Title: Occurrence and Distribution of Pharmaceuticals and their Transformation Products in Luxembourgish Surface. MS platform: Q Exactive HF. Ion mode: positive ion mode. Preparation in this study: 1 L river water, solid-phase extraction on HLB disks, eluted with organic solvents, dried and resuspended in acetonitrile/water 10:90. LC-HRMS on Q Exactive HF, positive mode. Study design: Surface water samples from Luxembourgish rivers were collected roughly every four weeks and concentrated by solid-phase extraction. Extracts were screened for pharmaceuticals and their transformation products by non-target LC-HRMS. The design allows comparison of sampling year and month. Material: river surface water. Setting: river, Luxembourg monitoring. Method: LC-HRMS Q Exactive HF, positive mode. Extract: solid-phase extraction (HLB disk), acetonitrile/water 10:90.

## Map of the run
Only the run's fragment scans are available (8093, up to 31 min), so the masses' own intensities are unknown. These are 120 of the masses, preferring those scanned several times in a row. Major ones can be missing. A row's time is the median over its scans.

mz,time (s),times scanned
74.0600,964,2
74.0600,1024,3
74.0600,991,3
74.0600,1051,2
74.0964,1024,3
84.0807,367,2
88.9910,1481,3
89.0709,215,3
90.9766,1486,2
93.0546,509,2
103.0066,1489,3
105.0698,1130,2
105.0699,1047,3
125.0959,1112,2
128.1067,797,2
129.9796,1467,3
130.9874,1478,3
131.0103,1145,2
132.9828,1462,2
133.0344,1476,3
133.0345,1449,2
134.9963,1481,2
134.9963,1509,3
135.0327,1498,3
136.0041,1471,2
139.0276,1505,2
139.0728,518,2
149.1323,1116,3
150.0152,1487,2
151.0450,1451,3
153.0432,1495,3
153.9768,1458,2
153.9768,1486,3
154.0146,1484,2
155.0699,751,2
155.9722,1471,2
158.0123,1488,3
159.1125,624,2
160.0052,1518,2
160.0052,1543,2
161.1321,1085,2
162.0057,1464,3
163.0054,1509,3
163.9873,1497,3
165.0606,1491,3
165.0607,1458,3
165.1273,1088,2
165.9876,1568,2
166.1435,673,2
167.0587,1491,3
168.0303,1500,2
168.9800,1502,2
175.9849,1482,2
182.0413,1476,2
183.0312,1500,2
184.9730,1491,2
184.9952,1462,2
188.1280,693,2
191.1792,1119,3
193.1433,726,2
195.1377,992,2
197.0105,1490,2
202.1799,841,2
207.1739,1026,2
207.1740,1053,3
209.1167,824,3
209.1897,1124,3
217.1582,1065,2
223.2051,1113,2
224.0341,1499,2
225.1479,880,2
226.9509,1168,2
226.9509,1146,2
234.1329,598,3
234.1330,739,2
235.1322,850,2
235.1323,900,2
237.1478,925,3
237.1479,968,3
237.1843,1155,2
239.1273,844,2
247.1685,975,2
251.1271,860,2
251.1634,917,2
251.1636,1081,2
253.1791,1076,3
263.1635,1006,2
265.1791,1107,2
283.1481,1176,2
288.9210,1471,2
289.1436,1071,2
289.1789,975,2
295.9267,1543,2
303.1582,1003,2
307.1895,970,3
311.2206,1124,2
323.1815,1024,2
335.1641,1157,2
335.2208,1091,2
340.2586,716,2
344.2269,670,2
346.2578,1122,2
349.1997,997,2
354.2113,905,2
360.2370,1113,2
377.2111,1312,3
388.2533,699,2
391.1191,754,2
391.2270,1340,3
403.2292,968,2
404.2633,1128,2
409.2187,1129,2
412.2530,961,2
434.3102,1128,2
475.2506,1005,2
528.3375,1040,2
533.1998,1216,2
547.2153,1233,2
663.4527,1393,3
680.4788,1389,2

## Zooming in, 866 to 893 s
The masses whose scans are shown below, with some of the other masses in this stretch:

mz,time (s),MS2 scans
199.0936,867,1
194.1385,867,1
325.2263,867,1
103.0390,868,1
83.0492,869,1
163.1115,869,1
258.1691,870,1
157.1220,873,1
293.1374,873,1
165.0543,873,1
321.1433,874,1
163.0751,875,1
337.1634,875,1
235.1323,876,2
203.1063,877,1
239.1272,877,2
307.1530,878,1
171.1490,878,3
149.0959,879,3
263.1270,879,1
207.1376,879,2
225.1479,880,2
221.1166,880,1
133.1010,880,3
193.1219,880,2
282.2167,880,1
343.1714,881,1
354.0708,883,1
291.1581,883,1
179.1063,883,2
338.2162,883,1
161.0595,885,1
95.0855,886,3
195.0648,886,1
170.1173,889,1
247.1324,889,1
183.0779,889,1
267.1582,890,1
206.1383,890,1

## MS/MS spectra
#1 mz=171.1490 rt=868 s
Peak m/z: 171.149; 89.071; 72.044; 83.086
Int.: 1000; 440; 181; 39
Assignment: C9H19N2O+; most likely C9H18N2O as [M+H]+. No structure assigned.
Ranked candidates for C9H18N2O [M+H]+:
3-Cyclohexyl-1,1-dimethylurea, CN(C)C(=O)NC1CCCCC1 0.20
something else 0.80
Annotated peaks:
171.149 precursor
89.071 C3H9N2O+ (loss of C6H10)
83.086 C6H11+ (loss of C3H8N2O)
72.044 C3H6NO+ (loss of C6H13N)

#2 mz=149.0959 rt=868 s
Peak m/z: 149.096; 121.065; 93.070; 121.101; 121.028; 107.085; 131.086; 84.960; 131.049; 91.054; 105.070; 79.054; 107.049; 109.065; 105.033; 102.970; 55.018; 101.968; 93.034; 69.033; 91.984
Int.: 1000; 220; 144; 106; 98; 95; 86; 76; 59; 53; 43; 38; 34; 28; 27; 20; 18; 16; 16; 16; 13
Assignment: The ion is C10H13O+.
Annotated peaks:
149.096 precursor
131.086 C10H11+ (loss of H2O)
121.101 C9H13+ (loss of CO)
121.065 C8H9O+ (loss of C2H4)
109.065 C7H9O+ (loss of C3H4)
107.085 C8H11+ (loss of C2H2O)
107.049 C7H7O+ (loss of C3H6)
105.070 C8H9+ (loss of C2H4O)
105.033 C7H5O+ (loss of C3H8)
93.070 C7H9+ (loss of C3H4O)
93.034 C6H5O+ (loss of C4H8)
91.054 C7H7+ (loss of C3H6O)
79.054 C6H7+ (loss of C4H6O)
69.033 C4H5O+ (loss of C6H8)
55.018 C3H3O+ (loss of C7H10)

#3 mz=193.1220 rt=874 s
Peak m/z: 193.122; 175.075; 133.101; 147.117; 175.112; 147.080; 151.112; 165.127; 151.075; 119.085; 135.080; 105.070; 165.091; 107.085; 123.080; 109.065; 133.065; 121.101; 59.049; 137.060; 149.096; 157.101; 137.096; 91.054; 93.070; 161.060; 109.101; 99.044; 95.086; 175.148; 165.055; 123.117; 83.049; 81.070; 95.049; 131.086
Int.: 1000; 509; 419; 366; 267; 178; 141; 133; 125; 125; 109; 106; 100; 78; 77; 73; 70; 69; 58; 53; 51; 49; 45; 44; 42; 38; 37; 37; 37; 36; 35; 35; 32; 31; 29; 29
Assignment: The ion is C12H17O2+.
Annotated peaks:
193.122 precursor
175.112 C12H15O+ (loss of H2O)
165.127 C11H17O+ (loss of CO)
165.091 C10H13O2+ (loss of C2H4)
157.101 C12H13+ (loss of 2 H2O)
151.112 C10H15O+ (loss of C2H2O)
151.075 C9H11O2+ (loss of C3H6)
149.096 C10H13O+ (loss of C2H4O)
147.117 C11H15+ (loss of CH2O2)
147.080 C10H11O+ (loss of C2H6O)
137.096 C9H13O+ (loss of C3H4O)
137.060 C8H9O2+ (loss of C4H8)
135.080 C9H11O+ (loss of C3H6O)
133.101 C10H13+ (loss of C2H4O2)
133.065 C9H9O+ (loss of C3H8O)
131.086 C10H11+ (loss of C2H6O2)
123.117 C9H15+ (loss of C3H2O2)
123.080 C8H11O+ (loss of C4H6O)
121.101 C9H13+ (loss of C3H4O2)
119.085 C9H11+ (loss of C3H6O2)
109.101 C8H13+ (loss of C4H4O2)
109.065 C7H9O+ (loss of C5H8O)
107.085 C8H11+ (loss of C4H6O2)
105.070 C8H9+ (loss of C4H8O2)
99.044 C5H7O2+ (loss of C7H10)
95.086 C7H11+ (loss of C5H6O2)
95.049 C6H7O+ (loss of C6H10O)
93.070 C7H9+
91.054 C7H7+
83.049 C5H7O+
81.070 C6H9+
59.049 C3H7O+

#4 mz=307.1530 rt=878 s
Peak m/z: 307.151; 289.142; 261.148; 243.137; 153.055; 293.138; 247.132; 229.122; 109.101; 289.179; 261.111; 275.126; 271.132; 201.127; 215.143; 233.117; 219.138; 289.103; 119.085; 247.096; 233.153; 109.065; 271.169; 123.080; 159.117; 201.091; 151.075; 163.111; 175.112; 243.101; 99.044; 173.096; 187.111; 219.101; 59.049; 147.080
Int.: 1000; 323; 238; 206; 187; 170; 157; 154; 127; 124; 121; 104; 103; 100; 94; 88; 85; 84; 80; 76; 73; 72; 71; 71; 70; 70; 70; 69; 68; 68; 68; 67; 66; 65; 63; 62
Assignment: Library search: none. Formula: undetermined. Precursor loses H2O to 289.142, CH2O2 to 261.148, C2H4O2 to 247.132, CH2O2 + H2O to 243.137. By mass alone: 163.111 C11H15O+, 159.117 C12H15+, 153.055 C8H9O3+, 123.080 C8H11O+, 119.085 C9H11+, 109.101 C8H13+, 109.065 C7H9O+, 99.044 C5H7O2+, 59.049 C3H7O+.

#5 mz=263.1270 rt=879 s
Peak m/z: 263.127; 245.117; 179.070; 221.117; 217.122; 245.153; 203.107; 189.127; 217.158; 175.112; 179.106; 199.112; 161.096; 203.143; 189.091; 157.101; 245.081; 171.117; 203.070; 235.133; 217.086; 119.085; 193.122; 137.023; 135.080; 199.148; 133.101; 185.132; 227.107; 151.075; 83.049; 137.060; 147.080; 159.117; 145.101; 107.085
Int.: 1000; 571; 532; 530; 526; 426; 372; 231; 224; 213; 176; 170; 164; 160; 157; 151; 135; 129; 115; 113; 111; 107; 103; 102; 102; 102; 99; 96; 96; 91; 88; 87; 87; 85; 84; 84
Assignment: The ion is C15H19O4+.
Annotated peaks:
263.127 precursor
245.117 C15H17O3+ (loss of H2O)
235.133 C14H19O3+ (loss of CO)
227.107 C15H15O2+ (loss of 2 H2O)
221.117 C13H17O3+ (loss of C2H2O)
217.122 C14H17O2+ (loss of CH2O2)
217.086 C13H13O3+ (loss of C2H6O)
203.107 C13H15O2+ (loss of C2H4O2)
203.070 C12H11O3+ (loss of C3H8O)
199.112 C14H15O+ (loss of CH2O2 + H2O)
193.122 C12H17O2+ (loss of C3H2O2)
189.127 C13H17O+ (loss of C2H2O3)
189.091 C12H13O2+ (loss of C3H6O2)
185.132 C14H17+ (loss of CH2O4)
179.106 C11H15O2+ (loss of C4H4O2)
179.070 C10H11O3+ (loss of C5H8O)
175.112 C12H15O+ (loss of C3H4O3)
171.117 C13H15+ (loss of C2H4O4)
161.096 C11H13O+
159.117 C12H15+
157.101 C12H13+
151.075 C9H11O2+
147.080 C10H11O+
145.101 C11H13+
137.060 C8H9O2+
137.023 C7H5O3+
135.080 C9H11O+
133.101 C10H13+
119.085 C9H11+
107.085 C8H11+
83.049 C5H7O+

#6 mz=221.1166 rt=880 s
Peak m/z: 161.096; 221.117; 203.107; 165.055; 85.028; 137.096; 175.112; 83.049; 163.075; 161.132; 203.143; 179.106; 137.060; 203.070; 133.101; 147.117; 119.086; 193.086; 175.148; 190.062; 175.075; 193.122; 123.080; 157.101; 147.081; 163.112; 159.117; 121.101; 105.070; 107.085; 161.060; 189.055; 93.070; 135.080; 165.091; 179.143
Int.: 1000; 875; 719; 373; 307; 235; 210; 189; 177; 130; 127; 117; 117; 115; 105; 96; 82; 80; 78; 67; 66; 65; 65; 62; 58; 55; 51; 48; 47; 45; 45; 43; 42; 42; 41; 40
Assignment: The ion is C13H17O3+.
Annotated peaks:
221.117 precursor
203.107 C13H15O2+ (loss of H2O)
193.122 C12H17O2+ (loss of CO)
193.086 C11H13O3+ (loss of C2H4)
179.106 C11H15O2+ (loss of C2H2O)
175.112 C12H15O+ (loss of CH2O2)
175.075 C11H11O2+ (loss of C2H6O)
165.091 C10H13O2+ (loss of C3H4O)
165.055 C9H9O3+ (loss of C4H8)
163.112 C11H15O+ (loss of C2H2O2)
163.075 C10H11O2+ (loss of C3H6O)
161.096 C11H13O+ (loss of C2H4O2)
161.060 C10H9O2+ (loss of C3H8O)
159.117 C12H15+ (loss of CH2O3)
157.101 C12H13+ (loss of CH2O2 + H2O)
147.117 C11H15+ (loss of C2H2O3)
147.081 C10H11O+ (loss of C3H6O2)
137.096 C9H13O+ (loss of C4H4O2)
137.060 C8H9O2+ (loss of C5H8O)
135.080 C9H11O+ (loss of C4H6O2)
133.101 C10H13+ (loss of C3H4O3)
123.080 C8H11O+ (loss of C5H6O2)
121.101 C9H13+
119.086 C9H11+
107.085 C8H11+
105.070 C8H9+
93.070 C7H9+
85.028 C4H5O2+
83.049 C5H7O+

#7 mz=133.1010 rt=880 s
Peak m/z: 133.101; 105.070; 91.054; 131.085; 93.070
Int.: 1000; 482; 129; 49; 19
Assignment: The ion is C10H13+.
Annotated peaks:
133.101 precursor
105.070 C8H9+ (loss of C2H4)
93.070 C7H9+ (loss of C3H4)
91.054 C7H7+ (loss of C3H6)

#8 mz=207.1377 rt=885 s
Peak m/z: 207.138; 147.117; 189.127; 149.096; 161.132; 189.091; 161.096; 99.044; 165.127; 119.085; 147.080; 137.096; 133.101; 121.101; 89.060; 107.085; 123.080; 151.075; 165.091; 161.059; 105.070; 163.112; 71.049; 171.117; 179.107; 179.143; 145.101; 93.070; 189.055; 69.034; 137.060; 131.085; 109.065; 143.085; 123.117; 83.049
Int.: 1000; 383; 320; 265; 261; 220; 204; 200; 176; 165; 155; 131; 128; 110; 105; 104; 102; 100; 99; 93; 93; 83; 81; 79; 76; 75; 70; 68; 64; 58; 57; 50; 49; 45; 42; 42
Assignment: The ion is C13H19O2+.
Annotated peaks:
207.138 precursor
189.127 C13H17O+ (loss of H2O)
179.143 C12H19O+ (loss of CO)
179.107 C11H15O2+ (loss of C2H4)
171.117 C13H15+ (loss of 2 H2O)
165.127 C11H17O+ (loss of C2H2O)
165.091 C10H13O2+ (loss of C3H6)
163.112 C11H15O+ (loss of C2H4O)
161.132 C12H17+ (loss of CH2O2)
161.096 C11H13O+ (loss of C2H6O)
151.075 C9H11O2+ (loss of C4H8)
149.096 C10H13O+ (loss of C3H6O)
147.117 C11H15+ (loss of C2H4O2)
147.080 C10H11O+ (loss of C3H8O)
145.101 C11H13+ (loss of C2H6O2)
143.085 C11H11+
137.096 C9H13O+ (loss of C4H6O)
137.060 C8H9O2+ (loss of C5H10)
133.101 C10H13+ (loss of C3H6O2)
131.085 C10H11+ (loss of C3H8O2)
123.117 C9H15+ (loss of C4H4O2)
123.080 C8H11O+ (loss of C5H8O)
121.101 C9H13+ (loss of C4H6O2)
119.085 C9H11+ (loss of C4H8O2)
109.065 C7H9O+ (loss of C6H10O)
107.085 C8H11+
105.070 C8H9+
99.044 C5H7O2+
93.070 C7H9+
83.049 C5H7O+
71.049 C4H7O+
69.034 C4H5O+

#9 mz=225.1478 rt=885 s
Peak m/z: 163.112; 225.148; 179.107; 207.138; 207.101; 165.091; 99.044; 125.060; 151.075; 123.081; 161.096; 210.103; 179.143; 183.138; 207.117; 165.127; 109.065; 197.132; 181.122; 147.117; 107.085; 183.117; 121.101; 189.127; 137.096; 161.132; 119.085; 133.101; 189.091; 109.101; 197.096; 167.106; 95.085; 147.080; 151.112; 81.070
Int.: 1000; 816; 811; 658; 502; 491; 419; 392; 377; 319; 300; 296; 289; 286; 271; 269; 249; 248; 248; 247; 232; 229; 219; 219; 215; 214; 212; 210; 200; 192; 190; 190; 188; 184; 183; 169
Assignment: The ion is C13H21O3+.
Annotated peaks:
225.148 precursor
207.138 C13H19O2+ (loss of H2O)
189.127 C13H17O+ (loss of 2 H2O)
183.138 C11H19O2+ (loss of C2H2O)
181.122 C11H17O2+ (loss of C2H4O)
179.143 C12H19O+ (loss of CH2O2)
179.107 C11H15O2+ (loss of C2H6O)
167.106 C10H15O2+ (loss of C3H6O)
165.127 C11H17O+ (loss of C2H4O2)
165.091 C10H13O2+ (loss of C3H8O)
163.112 C11H15O+ (loss of C2H6O2)
161.132 C12H17+ (loss of CH2O2 + H2O)
161.096 C11H13O+
151.112 C10H15O+ (loss of C3H6O2)
151.075 C9H11O2+ (loss of C4H10O)
147.117 C11H15+ (loss of C2H6O3)
147.080 C10H11O+
137.096 C9H13O+ (loss of C4H8O2)
133.101 C10H13+ (loss of C3H8O3)
125.060 C7H9O2+
123.081 C8H11O+
121.101 C9H13+
119.085 C9H11+
109.101 C8H13+
109.065 C7H9O+
107.085 C8H11+
99.044 C5H7O2+
95.085 C7H11+
81.070 C6H9+

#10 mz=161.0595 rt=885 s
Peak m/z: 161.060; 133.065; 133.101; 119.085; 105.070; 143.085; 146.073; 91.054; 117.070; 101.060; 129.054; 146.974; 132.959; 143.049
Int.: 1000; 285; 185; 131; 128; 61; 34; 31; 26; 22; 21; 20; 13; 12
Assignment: The ion is C10H9O2+.
Annotated peaks:
161.060 precursor
143.049 C10H7O+ (loss of H2O)
133.065 C9H9O+ (loss of CO)
117.070 C9H9+ (loss of CO2)
105.070 C8H9+ (loss of C2O2)
91.054 C7H7+ (loss of C3H2O2)

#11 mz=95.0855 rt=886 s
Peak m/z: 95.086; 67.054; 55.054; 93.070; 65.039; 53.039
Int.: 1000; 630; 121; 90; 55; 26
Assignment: The ion is C7H11+.
Annotated peaks:
95.086 precursor
67.054 C5H7+ (loss of C2H4)
65.039 C5H5+ (loss of C2H6)
55.054 C4H7+ (loss of C3H4)
53.039 C4H5+ (loss of C3H6)

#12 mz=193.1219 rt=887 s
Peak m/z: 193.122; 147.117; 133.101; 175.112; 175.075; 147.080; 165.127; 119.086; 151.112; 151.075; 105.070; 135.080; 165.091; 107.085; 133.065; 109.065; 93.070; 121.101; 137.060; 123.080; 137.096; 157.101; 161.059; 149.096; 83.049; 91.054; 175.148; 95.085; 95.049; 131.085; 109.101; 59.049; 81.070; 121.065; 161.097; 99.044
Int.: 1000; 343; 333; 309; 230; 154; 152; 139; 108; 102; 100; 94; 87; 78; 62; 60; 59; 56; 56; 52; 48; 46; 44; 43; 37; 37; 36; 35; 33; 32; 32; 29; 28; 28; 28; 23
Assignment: The ion is C12H17O2+.
Annotated peaks:
193.122 precursor
175.112 C12H15O+ (loss of H2O)
165.127 C11H17O+ (loss of CO)
165.091 C10H13O2+ (loss of C2H4)
161.097 C11H13O+ (loss of CH4O)
157.101 C12H13+ (loss of 2 H2O)
151.112 C10H15O+ (loss of C2H2O)
151.075 C9H11O2+ (loss of C3H6)
149.096 C10H13O+ (loss of C2H4O)
147.117 C11H15+ (loss of CH2O2)
147.080 C10H11O+ (loss of C2H6O)
137.096 C9H13O+ (loss of C3H4O)
137.060 C8H9O2+ (loss of C4H8)
135.080 C9H11O+ (loss of C3H6O)
133.101 C10H13+ (loss of C2H4O2)
133.065 C9H9O+ (loss of C3H8O)
131.085 C10H11+ (loss of C2H6O2)
123.080 C8H11O+ (loss of C4H6O)
121.101 C9H13+ (loss of C3H4O2)
121.065 C8H9O+ (loss of C4H8O)
119.086 C9H11+ (loss of C3H6O2)
109.101 C8H13+ (loss of C4H4O2)
109.065 C7H9O+ (loss of C5H8O)
107.085 C8H11+ (loss of C4H6O2)
105.070 C8H9+ (loss of C4H8O2)
99.044 C5H7O2+ (loss of C7H10)
95.085 C7H11+ (loss of C5H6O2)
95.049 C6H7O+ (loss of C6H10O)
93.070 C7H9+
91.054 C7H7+
83.049 C5H7O+
81.070 C6H9+
59.049 C3H7O+

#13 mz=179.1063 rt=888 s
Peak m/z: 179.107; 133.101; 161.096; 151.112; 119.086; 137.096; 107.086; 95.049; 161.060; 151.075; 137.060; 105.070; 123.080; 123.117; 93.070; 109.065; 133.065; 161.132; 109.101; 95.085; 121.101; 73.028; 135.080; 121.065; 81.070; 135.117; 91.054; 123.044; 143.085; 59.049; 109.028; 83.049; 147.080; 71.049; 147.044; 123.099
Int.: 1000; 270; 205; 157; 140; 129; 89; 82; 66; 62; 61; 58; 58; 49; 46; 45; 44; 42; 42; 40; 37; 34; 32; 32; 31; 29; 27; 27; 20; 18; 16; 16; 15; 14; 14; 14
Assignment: The ion is C11H15O2+.
Annotated peaks:
179.107 precursor
161.096 C11H13O+ (loss of H2O)
151.112 C10H15O+ (loss of CO)
151.075 C9H11O2+ (loss of C2H4)
147.080 C10H11O+ (loss of CH4O)
143.085 C11H11+ (loss of 2 H2O)
137.096 C9H13O+ (loss of C2H2O)
137.060 C8H9O2+ (loss of C3H6)
135.117 C10H15+ (loss of CO2)
135.080 C9H11O+ (loss of C2H4O)
133.101 C10H13+ (loss of CH2O2)
133.065 C9H9O+ (loss of C2H6O)
123.117 C9H15+ (loss of C2O2)
123.080 C8H11O+ (loss of C3H4O)
123.044 C7H7O2+ (loss of C4H8)
121.101 C9H13+ (loss of C2H2O2)
121.065 C8H9O+ (loss of C3H6O)
119.086 C9H11+ (loss of C2H4O2)
109.101 C8H13+ (loss of C3H2O2)
109.065 C7H9O+ (loss of C4H6O)
109.028 C6H5O2+ (loss of C5H10)
107.086 C8H11+ (loss of C3H4O2)
105.070 C8H9+ (loss of C3H6O2)
95.085 C7H11+ (loss of C4H4O2)
95.049 C6H7O+ (loss of C5H8O)
93.070 C7H9+ (loss of C4H6O2)
91.054 C7H7+ (loss of C4H8O2)
83.049 C5H7O+ (loss of C6H8O)
81.070 C6H9+ (loss of C5H6O2)
73.028 C3H5O2+
71.049 C4H7O+
59.049 C3H7O+

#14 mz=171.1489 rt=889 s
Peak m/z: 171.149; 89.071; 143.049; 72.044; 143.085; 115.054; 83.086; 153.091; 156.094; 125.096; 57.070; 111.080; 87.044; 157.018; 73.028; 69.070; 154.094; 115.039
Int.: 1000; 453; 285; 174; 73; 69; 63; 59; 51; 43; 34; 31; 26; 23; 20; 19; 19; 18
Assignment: C9H19N2O+; most likely C9H18N2O as [M+H]+. No structure assigned.
Ranked candidates for C9H18N2O [M+H]+:
3-Cyclohexyl-1,1-dimethylurea, CN(C)C(=O)NC1CCCCC1 0.31
something else 0.69
Annotated peaks:
171.149 precursor
125.096 C8H13O+ (loss of CH6N2)
111.080 C7H11O+ (loss of C2H8N2)
89.071 C3H9N2O+ (loss of C6H10)
83.086 C6H11+ (loss of C3H8N2O)
72.044 C3H6NO+ (loss of C6H13N)
69.070 C5H9+
57.070 C4H9+

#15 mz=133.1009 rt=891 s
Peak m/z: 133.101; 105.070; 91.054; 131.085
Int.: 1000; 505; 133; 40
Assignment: The ion is C10H13+.
Annotated peaks:
133.101 precursor
105.070 C8H9+ (loss of C2H4)
91.054 C7H7+ (loss of C3H6)

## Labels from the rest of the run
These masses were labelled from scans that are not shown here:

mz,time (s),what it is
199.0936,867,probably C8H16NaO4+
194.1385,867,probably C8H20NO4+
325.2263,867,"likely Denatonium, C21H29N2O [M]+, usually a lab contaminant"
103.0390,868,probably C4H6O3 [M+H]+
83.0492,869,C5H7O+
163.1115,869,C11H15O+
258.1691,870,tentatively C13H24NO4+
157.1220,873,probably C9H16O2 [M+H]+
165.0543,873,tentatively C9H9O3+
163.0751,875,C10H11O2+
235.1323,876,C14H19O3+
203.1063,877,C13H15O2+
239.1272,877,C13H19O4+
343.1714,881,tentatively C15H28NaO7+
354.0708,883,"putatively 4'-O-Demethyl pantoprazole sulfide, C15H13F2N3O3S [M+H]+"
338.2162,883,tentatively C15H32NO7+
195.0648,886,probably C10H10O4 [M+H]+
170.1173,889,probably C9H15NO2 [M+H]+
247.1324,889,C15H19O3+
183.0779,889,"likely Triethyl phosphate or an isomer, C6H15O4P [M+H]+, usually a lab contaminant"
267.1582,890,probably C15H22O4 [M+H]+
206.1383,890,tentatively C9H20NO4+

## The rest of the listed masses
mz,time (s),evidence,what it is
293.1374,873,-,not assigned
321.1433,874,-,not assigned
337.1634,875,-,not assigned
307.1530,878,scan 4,not assigned
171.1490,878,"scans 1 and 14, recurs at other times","probably C9H18N2O [M+H]+ (perhaps background, or a peak's tail)"
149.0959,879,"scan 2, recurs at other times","C10H13O+ (perhaps background, or a peak's tail)"
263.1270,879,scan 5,C15H19O4+
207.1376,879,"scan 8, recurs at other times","C13H19O2+ (perhaps background, or a peak's tail)"
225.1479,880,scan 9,C13H21O3+
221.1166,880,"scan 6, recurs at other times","C13H17O3+ (perhaps background, or a peak's tail)"
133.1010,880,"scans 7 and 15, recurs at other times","C10H13+ (perhaps background, or a peak's tail)"
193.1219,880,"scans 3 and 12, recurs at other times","C12H17O2+ (perhaps background, or a peak's tail)"
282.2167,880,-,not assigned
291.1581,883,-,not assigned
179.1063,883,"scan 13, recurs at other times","C11H15O2+ (perhaps background, or a peak's tail)"
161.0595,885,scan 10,C10H9O2+
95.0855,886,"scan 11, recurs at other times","C7H11+ (perhaps background, or a peak's tail)"